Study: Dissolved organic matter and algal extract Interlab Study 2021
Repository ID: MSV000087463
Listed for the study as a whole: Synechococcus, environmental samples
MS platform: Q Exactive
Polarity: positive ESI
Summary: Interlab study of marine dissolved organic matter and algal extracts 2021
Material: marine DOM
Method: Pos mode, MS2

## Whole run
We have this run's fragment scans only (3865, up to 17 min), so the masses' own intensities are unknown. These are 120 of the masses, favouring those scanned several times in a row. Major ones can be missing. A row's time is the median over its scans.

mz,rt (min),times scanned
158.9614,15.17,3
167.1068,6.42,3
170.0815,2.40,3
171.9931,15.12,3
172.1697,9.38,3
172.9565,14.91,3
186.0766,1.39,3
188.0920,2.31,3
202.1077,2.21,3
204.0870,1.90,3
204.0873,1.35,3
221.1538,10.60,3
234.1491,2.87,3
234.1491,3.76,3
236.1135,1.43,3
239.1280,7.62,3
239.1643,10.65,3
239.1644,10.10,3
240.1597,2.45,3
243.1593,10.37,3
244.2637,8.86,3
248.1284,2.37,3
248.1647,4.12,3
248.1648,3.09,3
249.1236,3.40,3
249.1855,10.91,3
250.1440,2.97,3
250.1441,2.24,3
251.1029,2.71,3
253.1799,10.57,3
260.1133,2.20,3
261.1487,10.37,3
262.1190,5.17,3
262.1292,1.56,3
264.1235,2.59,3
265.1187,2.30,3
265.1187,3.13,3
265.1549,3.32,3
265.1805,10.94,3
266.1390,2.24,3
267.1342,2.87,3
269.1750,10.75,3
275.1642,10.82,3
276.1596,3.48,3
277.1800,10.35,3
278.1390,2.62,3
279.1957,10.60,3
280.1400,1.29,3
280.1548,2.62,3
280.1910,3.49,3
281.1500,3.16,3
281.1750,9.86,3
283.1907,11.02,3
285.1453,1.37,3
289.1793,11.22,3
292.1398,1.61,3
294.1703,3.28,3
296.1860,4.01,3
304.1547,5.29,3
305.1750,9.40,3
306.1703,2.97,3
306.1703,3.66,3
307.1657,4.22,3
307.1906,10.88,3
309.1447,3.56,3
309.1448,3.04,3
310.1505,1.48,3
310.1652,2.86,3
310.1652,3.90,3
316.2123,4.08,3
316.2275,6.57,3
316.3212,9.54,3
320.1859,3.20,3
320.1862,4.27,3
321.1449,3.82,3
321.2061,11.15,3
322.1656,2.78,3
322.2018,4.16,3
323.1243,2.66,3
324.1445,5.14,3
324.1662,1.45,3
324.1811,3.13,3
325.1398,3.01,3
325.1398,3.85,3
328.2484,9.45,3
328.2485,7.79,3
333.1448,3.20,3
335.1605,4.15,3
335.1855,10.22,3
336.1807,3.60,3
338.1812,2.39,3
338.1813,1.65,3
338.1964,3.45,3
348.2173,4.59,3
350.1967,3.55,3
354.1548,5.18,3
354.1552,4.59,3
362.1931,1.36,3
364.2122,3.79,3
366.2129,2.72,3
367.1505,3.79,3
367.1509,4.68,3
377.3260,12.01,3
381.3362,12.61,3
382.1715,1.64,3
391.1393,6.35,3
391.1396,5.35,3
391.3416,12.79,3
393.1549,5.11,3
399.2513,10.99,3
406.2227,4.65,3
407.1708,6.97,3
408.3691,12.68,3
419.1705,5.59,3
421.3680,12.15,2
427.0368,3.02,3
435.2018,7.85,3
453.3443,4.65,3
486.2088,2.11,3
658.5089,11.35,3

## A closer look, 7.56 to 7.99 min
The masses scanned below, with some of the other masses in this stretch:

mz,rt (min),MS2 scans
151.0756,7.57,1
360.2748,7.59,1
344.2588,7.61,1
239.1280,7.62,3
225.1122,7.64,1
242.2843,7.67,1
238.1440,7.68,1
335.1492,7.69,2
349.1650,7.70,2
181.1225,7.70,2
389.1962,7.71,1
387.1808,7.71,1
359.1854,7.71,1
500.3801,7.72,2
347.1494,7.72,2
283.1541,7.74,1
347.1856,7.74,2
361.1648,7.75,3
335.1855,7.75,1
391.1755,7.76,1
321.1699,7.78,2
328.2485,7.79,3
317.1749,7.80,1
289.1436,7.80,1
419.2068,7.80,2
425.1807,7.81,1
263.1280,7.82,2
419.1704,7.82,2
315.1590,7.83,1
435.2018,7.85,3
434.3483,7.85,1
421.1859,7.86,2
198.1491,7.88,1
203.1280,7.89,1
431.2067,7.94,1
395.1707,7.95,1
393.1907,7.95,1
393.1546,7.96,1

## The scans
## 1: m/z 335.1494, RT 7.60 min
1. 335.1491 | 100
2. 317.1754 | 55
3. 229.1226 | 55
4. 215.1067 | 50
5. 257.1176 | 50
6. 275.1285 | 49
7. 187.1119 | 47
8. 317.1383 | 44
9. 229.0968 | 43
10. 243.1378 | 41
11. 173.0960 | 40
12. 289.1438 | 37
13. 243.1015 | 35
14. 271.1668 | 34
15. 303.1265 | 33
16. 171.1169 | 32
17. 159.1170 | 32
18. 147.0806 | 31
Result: Composition C18H23O6+; not identified further.
Annotated peaks:
  147.0806 C10H11O+
  159.1170 C12H15+
  171.1169 C13H15+
  173.0960 C12H13O+
  187.1119 C13H15O+
  215.1067 C14H15O2+
  229.1226 C15H17O2+
  243.1015 C15H15O3+
  243.1378 C16H19O2+
  257.1176 C16H17O3+
  275.1285 C16H19O4+
  289.1438 C17H21O4+
  317.1383 C18H21O5+
  335.1491 C18H23O6+ (precursor)

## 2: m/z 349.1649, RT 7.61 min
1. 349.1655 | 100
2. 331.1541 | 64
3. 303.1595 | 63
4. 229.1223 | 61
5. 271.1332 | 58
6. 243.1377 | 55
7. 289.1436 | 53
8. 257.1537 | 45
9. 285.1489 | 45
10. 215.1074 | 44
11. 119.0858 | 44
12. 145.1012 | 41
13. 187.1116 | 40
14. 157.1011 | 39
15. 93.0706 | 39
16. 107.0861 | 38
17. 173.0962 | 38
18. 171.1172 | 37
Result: Ion C19H25O6+, likely [M+H]+ of C19H24O6; structure open.
Annotated peaks:
  93.0706 C7H9+
  107.0861 C8H11+
  119.0858 C9H11+
  145.1012 C11H13+
  157.1011 C12H13+
  171.1172 C13H15+
  173.0962 C12H13O+
  187.1116 C13H15O+
  215.1074 C14H15O2+
  229.1223 C15H17O2+
  243.1377 C16H19O2+
  257.1537 C17H21O2+
  271.1332 C17H19O3+
  285.1489 C18H21O3+
  289.1436 C17H21O4+
  303.1595 C18H23O4+
  331.1541 C19H23O5+
  349.1655 C19H25O6+ (precursor)

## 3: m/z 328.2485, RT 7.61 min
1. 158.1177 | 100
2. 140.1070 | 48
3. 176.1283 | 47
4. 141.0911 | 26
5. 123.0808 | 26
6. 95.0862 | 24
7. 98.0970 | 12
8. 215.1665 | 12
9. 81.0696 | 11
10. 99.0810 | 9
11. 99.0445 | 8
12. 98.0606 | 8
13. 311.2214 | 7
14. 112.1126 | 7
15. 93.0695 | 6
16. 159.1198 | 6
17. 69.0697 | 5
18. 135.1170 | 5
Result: C18H33NO4, [M+H]+: O=C1CC(O)C(CC(C)C)NC(=O)CCCCCCCC(C)O1 or an isomer (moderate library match).
Annotated peaks:
  112.1126 C7H14N+
  135.1170 C10H15+
  140.1070 C8H14NO+
  158.1177 C8H16NO2+
  176.1283 C8H18NO3+

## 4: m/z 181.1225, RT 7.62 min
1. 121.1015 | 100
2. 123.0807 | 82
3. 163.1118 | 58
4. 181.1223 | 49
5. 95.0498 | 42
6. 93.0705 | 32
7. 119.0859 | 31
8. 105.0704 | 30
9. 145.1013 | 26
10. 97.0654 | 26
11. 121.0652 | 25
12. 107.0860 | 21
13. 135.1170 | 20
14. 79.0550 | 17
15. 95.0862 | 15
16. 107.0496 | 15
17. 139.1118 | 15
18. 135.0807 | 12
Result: Composition C11H17O2+; not identified further.
Annotated peaks:
  79.0550 C6H7+
  93.0705 C7H9+
  95.0498 C6H7O+
  95.0862 C7H11+
  97.0654 C6H9O+
  105.0704 C8H9+
  107.0496 C7H7O+
  107.0860 C8H11+
  119.0859 C9H11+
  121.0652 C8H9O+
  135.0807 C9H11O+
  135.1170 C10H15+
  139.1118 C9H15O+
  145.1013 C11H13+
  163.1118 C11H15O+
  181.1223 C11H17O2+ (precursor)

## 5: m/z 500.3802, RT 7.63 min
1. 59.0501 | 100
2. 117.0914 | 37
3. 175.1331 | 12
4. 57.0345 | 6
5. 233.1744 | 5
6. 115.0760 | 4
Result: Tentatively PPG (8), CC(O)COC(C)COC(C)COC(C)COC(C)COC(C)COC(C)COC(C)CO (C24H50O9, [M+NH4]+).
Annotated peaks:
  57.0345 C3H5O+
  59.0501 C3H7O+
  117.0914 C6H13O2+
  175.1331 C9H19O3+
  233.1744 C12H25O4+
Possible structures for C24H50O9 [M+NH4]+ (probability):
  PPG (8), CC(O)COC(C)COC(C)COC(C)COC(C)COC(C)COC(C)COC(C)CO, p=0.70
  CC(O)COC(C)COC(C)COC(C)COCC(C)OCC(C)OCC(C)OCC(C)O, p=0.06
  something else, p=0.24

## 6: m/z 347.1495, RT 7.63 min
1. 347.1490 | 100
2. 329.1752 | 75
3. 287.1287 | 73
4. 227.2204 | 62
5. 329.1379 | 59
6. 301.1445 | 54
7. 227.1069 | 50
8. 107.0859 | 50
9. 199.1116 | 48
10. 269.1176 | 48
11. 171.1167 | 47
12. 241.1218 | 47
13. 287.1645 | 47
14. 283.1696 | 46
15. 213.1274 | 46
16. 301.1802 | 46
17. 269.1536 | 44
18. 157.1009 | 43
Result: Ion C19H23O6+, likely [M+H]+ of C19H22O6; structure open.
Annotated peaks:
  107.0859 C8H11+
  157.1009 C12H13+
  171.1167 C13H15+
  199.1116 C14H15O+
  213.1274 C15H17O+
  227.1069 C15H15O2+
  241.1218 C16H17O2+
  269.1176 C17H17O3+
  269.1536 C18H21O2+
  287.1287 C17H19O4+
  301.1445 C18H21O4+
  329.1379 C19H21O5+
  347.1490 C19H23O6+ (precursor)

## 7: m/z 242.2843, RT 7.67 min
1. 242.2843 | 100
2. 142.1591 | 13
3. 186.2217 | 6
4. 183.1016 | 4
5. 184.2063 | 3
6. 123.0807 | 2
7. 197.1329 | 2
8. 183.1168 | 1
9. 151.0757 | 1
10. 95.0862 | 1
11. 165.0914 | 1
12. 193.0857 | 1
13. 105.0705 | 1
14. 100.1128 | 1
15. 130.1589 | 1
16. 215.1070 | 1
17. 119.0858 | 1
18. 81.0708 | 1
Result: [M]+ of C16H36N; a weak lead is Tetrabutylammonium, CCCC[N+](CCCC)(CCCC)CCCC or something close to it.
Annotated peaks:
  100.1128 C6H14N+
  130.1589 C8H20N+
  142.1591 C9H20N+
  184.2063 C12H26N+
  186.2217 C12H28N+
  242.2843 C16H36N+ (precursor)
Possible structures for C16H36N [M]+ (probability):
  Tetrabutylammonium, CCCC[N+](CCCC)(CCCC)CCCC, p=0.18
  something else, p=0.82

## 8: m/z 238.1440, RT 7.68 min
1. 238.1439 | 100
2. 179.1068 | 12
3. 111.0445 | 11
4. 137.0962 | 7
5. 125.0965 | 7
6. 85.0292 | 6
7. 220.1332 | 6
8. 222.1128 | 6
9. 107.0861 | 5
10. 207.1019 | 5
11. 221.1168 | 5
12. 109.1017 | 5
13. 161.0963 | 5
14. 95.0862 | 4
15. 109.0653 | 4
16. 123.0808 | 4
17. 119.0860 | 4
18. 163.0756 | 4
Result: Composition C13H20NO3+; not identified further.
Annotated peaks:
  85.0292 C4H5O2+
  95.0862 C7H11+
  107.0861 C8H11+
  109.0653 C7H9O+
  109.1017 C8H13+
  111.0445 C6H7O2+
  119.0860 C9H11+
  125.0965 C8H13O+
  137.0962 C9H13O+
  161.0963 C11H13O+
  163.0756 C10H11O2+
  179.1068 C11H15O2+
  207.1019 C12H15O3+
  220.1332 C13H18NO2+
  221.1168 C13H17O3+
  222.1128 C12H16NO3+
  238.1439 C13H20NO3+ (precursor)

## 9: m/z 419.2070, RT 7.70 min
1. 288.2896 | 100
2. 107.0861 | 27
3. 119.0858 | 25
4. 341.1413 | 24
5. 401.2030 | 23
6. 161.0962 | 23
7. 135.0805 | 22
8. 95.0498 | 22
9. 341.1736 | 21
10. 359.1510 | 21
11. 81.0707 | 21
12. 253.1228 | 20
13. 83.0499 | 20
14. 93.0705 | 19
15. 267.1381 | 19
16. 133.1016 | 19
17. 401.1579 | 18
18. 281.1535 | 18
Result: Ion C23H31O7+, likely [M+H]+ of C23H30O7; structure open.
Annotated peaks:
  81.0707 C6H9+
  83.0499 C5H7O+
  93.0705 C7H9+
  95.0498 C6H7O+
  107.0861 C8H11+
  119.0858 C9H11+
  135.0805 C9H11O+
  161.0962 C11H13O+
  253.1228 C17H17O2+
  267.1381 C18H19O2+
  281.1535 C19H21O2+
  341.1413 C20H21O5+
  359.1510 C20H23O6+

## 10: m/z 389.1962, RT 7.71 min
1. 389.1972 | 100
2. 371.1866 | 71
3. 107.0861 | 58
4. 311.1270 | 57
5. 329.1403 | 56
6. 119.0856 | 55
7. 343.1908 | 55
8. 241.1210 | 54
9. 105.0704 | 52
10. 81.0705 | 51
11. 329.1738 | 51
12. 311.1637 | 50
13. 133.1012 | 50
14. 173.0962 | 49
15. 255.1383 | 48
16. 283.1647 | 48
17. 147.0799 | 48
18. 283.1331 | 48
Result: Ion C22H29O6+, likely [M+H]+ of C22H28O6; structure open.
Annotated peaks:
  81.0705 C6H9+
  105.0704 C8H9+
  107.0861 C8H11+
  119.0856 C9H11+
  173.0962 C12H13O+
  255.1383 C17H19O2+
  283.1331 C18H19O3+
  311.1637 C20H23O3+
  329.1403 C19H21O5+
  343.1908 C21H27O4+
  371.1866 C22H27O5+
  389.1972 C22H29O6+ (precursor)

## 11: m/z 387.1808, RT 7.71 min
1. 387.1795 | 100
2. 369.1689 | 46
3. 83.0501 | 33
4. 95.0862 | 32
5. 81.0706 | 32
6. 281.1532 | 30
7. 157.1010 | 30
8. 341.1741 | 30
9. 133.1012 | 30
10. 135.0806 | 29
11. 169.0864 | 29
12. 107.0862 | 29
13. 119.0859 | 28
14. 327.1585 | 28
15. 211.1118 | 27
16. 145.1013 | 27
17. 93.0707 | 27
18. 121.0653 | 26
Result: Composition C22H27O6+; not identified further.
Annotated peaks:
  81.0706 C6H9+
  83.0501 C5H7O+
  93.0707 C7H9+
  95.0862 C7H11+
  107.0862 C8H11+
  119.0859 C9H11+
  121.0653 C8H9O+
  135.0806 C9H11O+
  145.1013 C11H13+
  157.1010 C12H13+
  169.0864 C9H13O3+
  211.1118 C15H15O+
  281.1532 C19H21O2+
  327.1585 C20H23O4+
  341.1741 C21H25O4+
  369.1689 C22H25O5+
  387.1795 C22H27O6+ (precursor)

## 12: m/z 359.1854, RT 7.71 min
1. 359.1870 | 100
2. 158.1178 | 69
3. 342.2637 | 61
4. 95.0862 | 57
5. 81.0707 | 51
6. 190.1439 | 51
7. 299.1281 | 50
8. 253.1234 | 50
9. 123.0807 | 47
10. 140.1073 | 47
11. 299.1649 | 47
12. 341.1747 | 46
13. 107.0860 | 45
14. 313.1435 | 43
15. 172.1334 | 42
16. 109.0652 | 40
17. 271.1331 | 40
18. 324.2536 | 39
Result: Composition C21H27O5+; not identified further.
Annotated peaks:
  81.0707 C6H9+
  95.0862 C7H11+
  107.0860 C8H11+
  109.0652 C7H9O+
  253.1234 C17H17O2+
  271.1331 C17H19O3+
  299.1281 C18H19O4+
  299.1649 C19H23O3+
  313.1435 C19H21O4+
  341.1747 C21H25O4+
  359.1870 C21H27O5+ (precursor)

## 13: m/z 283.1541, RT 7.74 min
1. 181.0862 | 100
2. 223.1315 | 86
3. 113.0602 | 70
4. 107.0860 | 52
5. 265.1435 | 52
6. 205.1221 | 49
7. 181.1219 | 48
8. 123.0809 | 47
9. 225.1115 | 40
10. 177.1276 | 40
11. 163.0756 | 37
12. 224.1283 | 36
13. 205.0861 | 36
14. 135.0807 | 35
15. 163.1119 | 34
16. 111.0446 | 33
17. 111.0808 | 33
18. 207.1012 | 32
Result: Ion C15H23O5+, likely [M+H]+ of C15H22O5; structure open.
Annotated peaks:
  107.0860 C8H11+
  111.0446 C6H7O2+
  111.0808 C7H11O+
  113.0602 C6H9O2+
  135.0807 C9H11O+
  163.0756 C10H11O2+
  163.1119 C11H15O+
  177.1276 C12H17O+
  181.0862 C10H13O3+
  181.1219 C11H17O2+
  205.0861 C12H13O3+
  205.1221 C13H17O2+
  207.1012 C12H15O3+
  265.1435 C15H21O4+

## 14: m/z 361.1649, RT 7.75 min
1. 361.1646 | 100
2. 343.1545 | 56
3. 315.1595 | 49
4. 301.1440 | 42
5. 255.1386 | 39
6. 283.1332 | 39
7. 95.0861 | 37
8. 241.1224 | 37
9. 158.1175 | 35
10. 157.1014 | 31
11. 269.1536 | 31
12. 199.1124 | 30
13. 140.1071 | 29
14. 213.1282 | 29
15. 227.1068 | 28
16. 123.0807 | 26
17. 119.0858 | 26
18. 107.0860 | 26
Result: Ion C20H25O6+, likely [M+H]+ of C20H24O6; structure open.
Annotated peaks:
  95.0861 C7H11+
  107.0860 C8H11+
  119.0858 C9H11+
  157.1014 C12H13+
  199.1124 C14H15O+
  213.1282 C15H17O+
  227.1068 C15H15O2+
  241.1224 C16H17O2+
  255.1386 C17H19O2+
  269.1536 C18H21O2+
  283.1332 C18H19O3+
  301.1440 C18H21O4+
  315.1595 C19H23O4+
  343.1545 C20H23O5+
  361.1646 C20H25O6+ (precursor)

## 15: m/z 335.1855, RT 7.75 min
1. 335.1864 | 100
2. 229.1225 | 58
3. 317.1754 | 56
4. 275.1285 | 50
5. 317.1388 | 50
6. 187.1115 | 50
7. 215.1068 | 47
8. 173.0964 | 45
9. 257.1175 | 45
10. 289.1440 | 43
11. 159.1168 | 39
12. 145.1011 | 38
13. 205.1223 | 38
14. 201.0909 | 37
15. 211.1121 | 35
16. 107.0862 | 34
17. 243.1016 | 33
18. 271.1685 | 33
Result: Composition C19H27O5+; not identified further.
Annotated peaks:
  107.0862 C8H11+
  145.1011 C11H13+
  159.1168 C12H15+
  173.0964 C12H13O+
  187.1115 C13H15O+
  201.0909 C13H13O2+
  205.1223 C13H17O2+
  215.1068 C14H15O2+
  229.1225 C15H17O2+
  257.1175 C16H17O3+
  275.1285 C16H19O4+
  289.1440 C17H21O4+
  317.1754 C19H25O4+
  335.1864 C19H27O5+ (precursor)

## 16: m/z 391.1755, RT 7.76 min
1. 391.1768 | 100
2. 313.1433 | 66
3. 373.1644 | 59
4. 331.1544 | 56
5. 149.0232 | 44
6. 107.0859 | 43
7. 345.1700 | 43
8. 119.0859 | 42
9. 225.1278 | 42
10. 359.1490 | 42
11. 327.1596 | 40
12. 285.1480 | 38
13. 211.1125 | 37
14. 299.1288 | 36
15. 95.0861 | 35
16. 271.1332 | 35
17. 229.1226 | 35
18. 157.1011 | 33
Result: Tentatively Salvinorin B, COC(=O)C1CC(O)C(=O)C2C1(C)CCC1C(=O)OC(c3ccoc3)CC12C (C21H26O7, [M+H]+).
Annotated peaks:
  95.0861 C7H11+
  107.0859 C8H11+
  119.0859 C9H11+
  149.0232 C8H5O3+
  157.1011 C12H13+
  211.1125 C15H15O+
  225.1278 C16H17O+
  229.1226 C15H17O2+
  271.1332 C17H19O3+
  285.1480 C18H21O3+
  299.1288 C18H19O4+
  313.1433 C19H21O4+
  327.1596 C20H23O4+
  331.1544 C19H23O5+
  345.1700 C20H25O5+
  359.1490 C20H23O6+
  373.1644 C21H25O6+
  391.1768 C21H27O7+ (precursor)
Possible structures for C21H26O7 [M+H]+ (probability):
  Salvinorin B, COC(=O)C1CC(O)C(=O)C2C1(C)CCC1C(=O)OC(c3ccoc3)CC12C, p=0.53
  COC1C(=O)C=C(C)C2CC3OC(=O)CC4C(C)C(=O)C5(O)OCC34C5C21C, p=0.09
  C=C1CC23CC1(O)CCC2C12C=COC(O1)C(C)(C(=O)OC)C2C3C(=O)OC, p=0.03
  something else, p=0.35

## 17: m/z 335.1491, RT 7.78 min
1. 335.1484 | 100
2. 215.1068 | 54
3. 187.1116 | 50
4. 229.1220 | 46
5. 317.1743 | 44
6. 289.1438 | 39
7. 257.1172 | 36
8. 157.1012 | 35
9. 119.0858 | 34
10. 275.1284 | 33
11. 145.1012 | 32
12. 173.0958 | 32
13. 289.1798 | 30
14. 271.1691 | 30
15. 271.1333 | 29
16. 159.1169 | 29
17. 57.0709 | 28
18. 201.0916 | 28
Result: Composition C18H23O6+; not identified further.
Annotated peaks:
  57.0709 C4H9+
  119.0858 C9H11+
  145.1012 C11H13+
  157.1012 C12H13+
  159.1169 C12H15+
  173.0958 C12H13O+
  187.1116 C13H15O+
  201.0916 C13H13O2+
  215.1068 C14H15O2+
  229.1220 C15H17O2+
  257.1172 C16H17O3+
  271.1333 C17H19O3+
  275.1284 C16H19O4+
  289.1438 C17H21O4+
  335.1484 C18H23O6+ (precursor)

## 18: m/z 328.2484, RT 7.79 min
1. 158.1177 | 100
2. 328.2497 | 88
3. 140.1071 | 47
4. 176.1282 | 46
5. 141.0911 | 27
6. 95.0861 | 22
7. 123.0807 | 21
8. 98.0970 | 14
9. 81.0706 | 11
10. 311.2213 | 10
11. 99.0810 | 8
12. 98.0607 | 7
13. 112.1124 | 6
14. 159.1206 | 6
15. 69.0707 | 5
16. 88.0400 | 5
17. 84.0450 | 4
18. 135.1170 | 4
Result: Level 3: C18H33NO4 | [M+H]+ | CC(C)CC1NC(=O)CCCCCCCC(C)OC(=O)CC1O or isomer.
Annotated peaks:
  112.1124 C7H14N+
  135.1170 C10H15+
  140.1071 C8H14NO+
  158.1177 C8H16NO2+
  176.1282 C8H18NO3+
  328.2497 C18H34NO4+ (precursor)

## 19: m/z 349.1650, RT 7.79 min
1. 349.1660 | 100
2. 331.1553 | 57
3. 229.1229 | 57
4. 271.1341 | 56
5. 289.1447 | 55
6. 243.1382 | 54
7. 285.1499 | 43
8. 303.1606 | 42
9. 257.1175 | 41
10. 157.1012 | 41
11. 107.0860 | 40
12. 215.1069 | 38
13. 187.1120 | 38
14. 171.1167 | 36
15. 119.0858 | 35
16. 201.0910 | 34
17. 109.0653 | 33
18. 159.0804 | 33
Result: Ion C19H25O6+, likely [M+H]+ of C19H24O6; structure open.
Annotated peaks:
  107.0860 C8H11+
  109.0653 C7H9O+
  119.0858 C9H11+
  157.1012 C12H13+
  159.0804 C11H11O+
  171.1167 C13H15+
  187.1120 C13H15O+
  201.0910 C13H13O2+
  215.1069 C14H15O2+
  229.1229 C15H17O2+
  243.1382 C16H19O2+
  257.1175 C16H17O3+
  271.1341 C17H19O3+
  285.1499 C18H21O3+
  289.1447 C17H21O4+
  303.1606 C18H23O4+
  331.1553 C19H23O5+
  349.1660 C19H25O6+ (precursor)

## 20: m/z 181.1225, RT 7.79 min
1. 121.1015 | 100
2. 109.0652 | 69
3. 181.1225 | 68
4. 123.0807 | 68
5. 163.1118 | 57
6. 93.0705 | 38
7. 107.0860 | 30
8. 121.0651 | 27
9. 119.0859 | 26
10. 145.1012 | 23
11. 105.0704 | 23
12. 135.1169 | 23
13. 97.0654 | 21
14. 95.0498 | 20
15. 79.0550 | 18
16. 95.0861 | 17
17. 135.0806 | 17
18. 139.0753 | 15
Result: Composition C11H17O2+; not identified further.
Annotated peaks:
  79.0550 C6H7+
  93.0705 C7H9+
  95.0498 C6H7O+
  95.0861 C7H11+
  97.0654 C6H9O+
  105.0704 C8H9+
  107.0860 C8H11+
  109.0652 C7H9O+
  119.0859 C9H11+
  121.0651 C8H9O+
  135.0806 C9H11O+
  135.1169 C10H15+
  139.0753 C8H11O2+
  145.1012 C11H13+
  163.1118 C11H15O+
  181.1225 C11H17O2+ (precursor)

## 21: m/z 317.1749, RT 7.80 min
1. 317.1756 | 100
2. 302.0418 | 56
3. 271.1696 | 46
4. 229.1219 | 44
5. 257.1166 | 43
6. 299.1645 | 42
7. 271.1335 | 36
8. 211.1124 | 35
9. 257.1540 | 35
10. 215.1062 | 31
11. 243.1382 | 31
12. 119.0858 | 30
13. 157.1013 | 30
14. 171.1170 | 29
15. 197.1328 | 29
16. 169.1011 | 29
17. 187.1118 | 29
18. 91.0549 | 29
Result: Composition C19H25O4+; not identified further.
Annotated peaks:
  91.0549 C7H7+
  119.0858 C9H11+
  157.1013 C12H13+
  169.1011 C13H13+
  171.1170 C13H15+
  187.1118 C13H15O+
  197.1328 C15H17+
  211.1124 C15H15O+
  215.1062 C14H15O2+
  229.1219 C15H17O2+
  243.1382 C16H19O2+
  257.1540 C17H21O2+
  271.1335 C17H19O3+
  271.1696 C18H23O2+
  299.1645 C19H23O3+
  317.1756 C19H25O4+ (precursor)

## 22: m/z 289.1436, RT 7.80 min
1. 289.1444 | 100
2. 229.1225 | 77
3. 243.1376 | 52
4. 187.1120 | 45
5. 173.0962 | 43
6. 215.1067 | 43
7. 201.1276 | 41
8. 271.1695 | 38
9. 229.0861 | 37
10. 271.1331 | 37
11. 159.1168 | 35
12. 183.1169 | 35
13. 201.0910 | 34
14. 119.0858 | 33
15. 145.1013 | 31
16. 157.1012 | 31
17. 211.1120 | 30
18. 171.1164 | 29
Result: Composition C17H21O4+; not identified further.
Annotated peaks:
  119.0858 C9H11+
  145.1013 C11H13+
  157.1012 C12H13+
  159.1168 C12H15+
  173.0962 C12H13O+
  183.1169 C14H15+
  187.1120 C13H15O+
  201.0910 C13H13O2+
  201.1276 C14H17O+
  211.1120 C15H15O+
  215.1067 C14H15O2+
  229.0861 C14H13O3+
  229.1225 C15H17O2+
  243.1376 C16H19O2+
  271.1331 C17H19O3+
  289.1444 C17H21O4+ (precursor)

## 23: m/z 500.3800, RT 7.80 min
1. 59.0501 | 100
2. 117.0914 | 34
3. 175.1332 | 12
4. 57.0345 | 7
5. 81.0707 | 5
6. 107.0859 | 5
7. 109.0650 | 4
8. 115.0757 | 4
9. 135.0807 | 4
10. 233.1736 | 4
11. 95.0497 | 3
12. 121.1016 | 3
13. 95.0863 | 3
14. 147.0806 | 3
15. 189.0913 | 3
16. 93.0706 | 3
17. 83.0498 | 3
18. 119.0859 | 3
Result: Tentatively PPG (8), CC(O)COC(C)COC(C)COC(C)COC(C)COC(C)COC(C)COC(C)CO (C24H50O9, [M+NH4]+).
Annotated peaks:
  57.0345 C3H5O+
  59.0501 C3H7O+
  81.0707 C6H9+
  107.0859 C8H11+
  117.0914 C6H13O2+
  175.1332 C9H19O3+
Possible structures for C24H50O9 [M+NH4]+ (probability):
  PPG (8), CC(O)COC(C)COC(C)COC(C)COC(C)COC(C)COC(C)COC(C)CO, p=0.56
  CC(O)COC(C)COC(C)COC(C)COCC(C)OCC(C)OCC(C)OCC(C)O, p=0.08
  something else, p=0.36

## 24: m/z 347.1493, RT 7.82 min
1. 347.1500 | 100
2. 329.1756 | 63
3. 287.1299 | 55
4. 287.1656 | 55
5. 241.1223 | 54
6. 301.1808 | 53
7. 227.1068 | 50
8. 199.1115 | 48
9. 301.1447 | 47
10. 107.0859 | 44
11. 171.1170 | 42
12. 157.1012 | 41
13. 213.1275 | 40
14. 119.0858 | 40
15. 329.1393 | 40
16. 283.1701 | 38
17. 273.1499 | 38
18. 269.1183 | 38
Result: Composition C19H23O6+; not identified further.
Annotated peaks:
  107.0859 C8H11+
  119.0858 C9H11+
  157.1012 C12H13+
  171.1170 C13H15+
  199.1115 C14H15O+
  213.1275 C15H17O+
  227.1068 C15H15O2+
  241.1223 C16H17O2+
  269.1183 C17H17O3+
  273.1499 C17H21O3+
  287.1299 C17H19O4+
  301.1447 C18H21O4+
  329.1393 C19H21O5+
  347.1500 C19H23O6+ (precursor)

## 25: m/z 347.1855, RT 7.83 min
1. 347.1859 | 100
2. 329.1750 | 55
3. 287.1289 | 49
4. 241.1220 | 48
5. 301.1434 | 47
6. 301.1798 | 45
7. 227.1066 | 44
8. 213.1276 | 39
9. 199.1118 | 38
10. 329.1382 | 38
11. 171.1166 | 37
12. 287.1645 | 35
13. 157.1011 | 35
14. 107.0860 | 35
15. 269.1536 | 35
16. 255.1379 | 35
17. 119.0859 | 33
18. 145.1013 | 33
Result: Composition C20H27O5+; not identified further.
Annotated peaks:
  107.0860 C8H11+
  119.0859 C9H11+
  145.1013 C11H13+
  157.1011 C12H13+
  171.1166 C13H15+
  199.1118 C14H15O+
  213.1276 C15H17O+
  227.1066 C15H15O2+
  241.1220 C16H17O2+
  255.1379 C17H19O2+
  269.1536 C18H21O2+
  287.1289 C17H19O4+
  287.1645 C18H23O3+
  301.1434 C18H21O4+
  301.1798 C19H25O3+
  329.1750 C20H25O4+
  347.1859 C20H27O5+ (precursor)

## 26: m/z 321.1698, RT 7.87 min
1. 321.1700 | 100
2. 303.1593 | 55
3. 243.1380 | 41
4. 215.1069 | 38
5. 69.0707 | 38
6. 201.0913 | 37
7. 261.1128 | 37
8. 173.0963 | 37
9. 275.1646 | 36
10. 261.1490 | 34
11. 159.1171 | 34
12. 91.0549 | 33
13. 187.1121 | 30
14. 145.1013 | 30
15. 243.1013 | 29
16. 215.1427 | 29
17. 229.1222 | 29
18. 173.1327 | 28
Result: Ion C18H25O5+, likely [M+H]+ of C18H24O5; structure open.
Annotated peaks:
  69.0707 C5H9+
  91.0549 C7H7+
  145.1013 C11H13+
  159.1171 C12H15+
  173.0963 C12H13O+
  173.1327 C13H17+
  187.1121 C13H15O+
  201.0913 C13H13O2+
  215.1069 C14H15O2+
  215.1427 C15H19O+
  229.1222 C15H17O2+
  243.1013 C15H15O3+
  243.1380 C16H19O2+
  261.1128 C15H17O4+
  261.1490 C16H21O3+
  275.1646 C17H23O3+
  303.1593 C18H23O4+
  321.1700 C18H25O5+ (precursor)

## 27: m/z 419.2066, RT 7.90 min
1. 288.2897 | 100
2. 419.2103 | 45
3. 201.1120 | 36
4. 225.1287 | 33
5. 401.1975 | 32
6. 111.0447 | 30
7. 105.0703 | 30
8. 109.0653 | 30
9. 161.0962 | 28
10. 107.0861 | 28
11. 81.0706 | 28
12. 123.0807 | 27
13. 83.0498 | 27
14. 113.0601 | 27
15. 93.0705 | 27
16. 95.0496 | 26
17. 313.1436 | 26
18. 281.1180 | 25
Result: Composition C23H31O7+; not identified further.
Annotated peaks:
  81.0706 C6H9+
  83.0498 C5H7O+
  93.0705 C7H9+
  95.0496 C6H7O+
  105.0703 C8H9+
  107.0861 C8H11+
  109.0653 C7H9O+
  111.0447 C6H7O2+
  113.0601 C6H9O2+
  161.0962 C11H13O+
  201.1120 C10H17O4+
  225.1287 C16H17O+
  313.1436 C19H21O4+
  401.1975 C23H29O6+
  419.2103 C23H31O7+ (precursor)

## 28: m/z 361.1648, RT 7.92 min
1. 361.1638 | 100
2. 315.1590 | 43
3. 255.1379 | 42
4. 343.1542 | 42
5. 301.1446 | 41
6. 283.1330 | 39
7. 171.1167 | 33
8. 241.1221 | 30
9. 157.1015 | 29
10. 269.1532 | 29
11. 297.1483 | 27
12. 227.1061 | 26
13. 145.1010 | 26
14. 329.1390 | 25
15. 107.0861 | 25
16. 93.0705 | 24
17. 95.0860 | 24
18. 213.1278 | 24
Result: Composition C20H25O6+; not identified further.
Annotated peaks:
  93.0705 C7H9+
  95.0860 C7H11+
  107.0861 C8H11+
  145.1010 C11H13+
  157.1015 C12H13+
  171.1167 C13H15+
  213.1278 C15H17O+
  241.1221 C16H17O2+
  255.1379 C17H19O2+
  269.1532 C18H21O2+
  283.1330 C18H19O3+
  297.1483 C19H21O3+
  301.1446 C18H21O4+
  315.1590 C19H23O4+
  329.1390 C19H21O5+
  343.1542 C20H23O5+
  361.1638 C20H25O6+ (precursor)

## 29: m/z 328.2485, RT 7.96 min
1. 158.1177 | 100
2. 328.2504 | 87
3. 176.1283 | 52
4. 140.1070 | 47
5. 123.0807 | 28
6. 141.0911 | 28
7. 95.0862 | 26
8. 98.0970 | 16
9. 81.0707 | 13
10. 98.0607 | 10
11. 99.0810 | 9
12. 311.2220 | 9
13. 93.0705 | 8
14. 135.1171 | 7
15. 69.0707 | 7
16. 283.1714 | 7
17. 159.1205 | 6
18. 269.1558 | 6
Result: Composition C18H34NO4+; not identified further.
Annotated peaks:
  69.0707 C5H9+
  81.0707 C6H9+
  93.0705 C7H9+
  95.0862 C7H11+
  98.0607 C5H8NO+
  98.0970 C6H12N+
  99.0810 C6H11O+
  135.1171 C10H15+
  140.1070 C8H14NO+
  141.0911 C8H13O2+
  158.1177 C8H16NO2+
  176.1283 C8H18NO3+
  311.2220 C18H31O4+
  328.2504 C18H34NO4+ (precursor)

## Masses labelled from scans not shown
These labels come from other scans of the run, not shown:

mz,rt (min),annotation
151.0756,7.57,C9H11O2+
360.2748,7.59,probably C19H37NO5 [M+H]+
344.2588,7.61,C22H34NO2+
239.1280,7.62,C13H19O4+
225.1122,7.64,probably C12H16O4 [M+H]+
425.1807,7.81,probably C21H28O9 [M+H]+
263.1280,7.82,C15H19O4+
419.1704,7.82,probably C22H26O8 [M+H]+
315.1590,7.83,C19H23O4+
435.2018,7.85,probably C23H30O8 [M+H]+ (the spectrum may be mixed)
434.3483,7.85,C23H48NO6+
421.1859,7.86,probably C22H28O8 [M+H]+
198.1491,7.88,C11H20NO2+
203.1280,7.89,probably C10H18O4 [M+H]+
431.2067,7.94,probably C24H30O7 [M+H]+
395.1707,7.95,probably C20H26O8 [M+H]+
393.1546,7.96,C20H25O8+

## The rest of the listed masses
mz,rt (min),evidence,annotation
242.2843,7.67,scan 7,"tentatively Tetrabutylammonium or an isomer, C16H36N [M]+, usually a lab contaminant"
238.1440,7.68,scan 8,C13H20NO3+
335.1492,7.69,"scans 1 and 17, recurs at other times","C18H23O6+ (perhaps background, or a peak's tail)"
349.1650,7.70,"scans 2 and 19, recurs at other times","probably C19H24O6 [M+H]+ (perhaps background, or a peak's tail)"
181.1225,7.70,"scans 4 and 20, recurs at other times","C11H17O2+ (perhaps background, or a peak's tail)"
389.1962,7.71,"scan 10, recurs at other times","probably C22H28O6 [M+H]+ (perhaps background, or a peak's tail)"
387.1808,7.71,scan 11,C22H27O6+
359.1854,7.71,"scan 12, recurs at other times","C21H27O5+ (perhaps background, or a peak's tail)"
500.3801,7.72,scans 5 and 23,"tentatively PPG (8), C24H50O9 [M+NH4]+, usually a lab contaminant"
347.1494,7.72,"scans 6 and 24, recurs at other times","probably C19H22O6 [M+H]+ (perhaps background, or a peak's tail)"
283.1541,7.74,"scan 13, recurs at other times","probably C15H22O5 [M+H]+ (perhaps background, or a peak's tail)"
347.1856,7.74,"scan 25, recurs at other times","C20H27O5+ (perhaps background, or a peak's tail)"
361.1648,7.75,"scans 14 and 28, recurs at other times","probably C20H24O6 [M+H]+ (perhaps background, or a peak's tail)"
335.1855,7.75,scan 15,C19H27O5+
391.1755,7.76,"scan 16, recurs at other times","tentatively Salvinorin B, C21H26O7 [M+H]+ (perhaps background, or a peak's tail)"
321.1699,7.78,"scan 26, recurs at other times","probably C18H24O5 [M+H]+ (perhaps background, or a peak's tail)"
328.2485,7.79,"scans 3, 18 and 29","tentatively CC(C)CC1NC(=O)CCCCCCCC(C)OC(=O)CC1O or an isomer, C18H33NO4 [M+H]+"
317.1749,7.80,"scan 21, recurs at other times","C19H25O4+ (perhaps background, or a peak's tail)"
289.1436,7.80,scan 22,C17H21O4+
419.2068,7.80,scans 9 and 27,probably C23H30O7 [M+H]+
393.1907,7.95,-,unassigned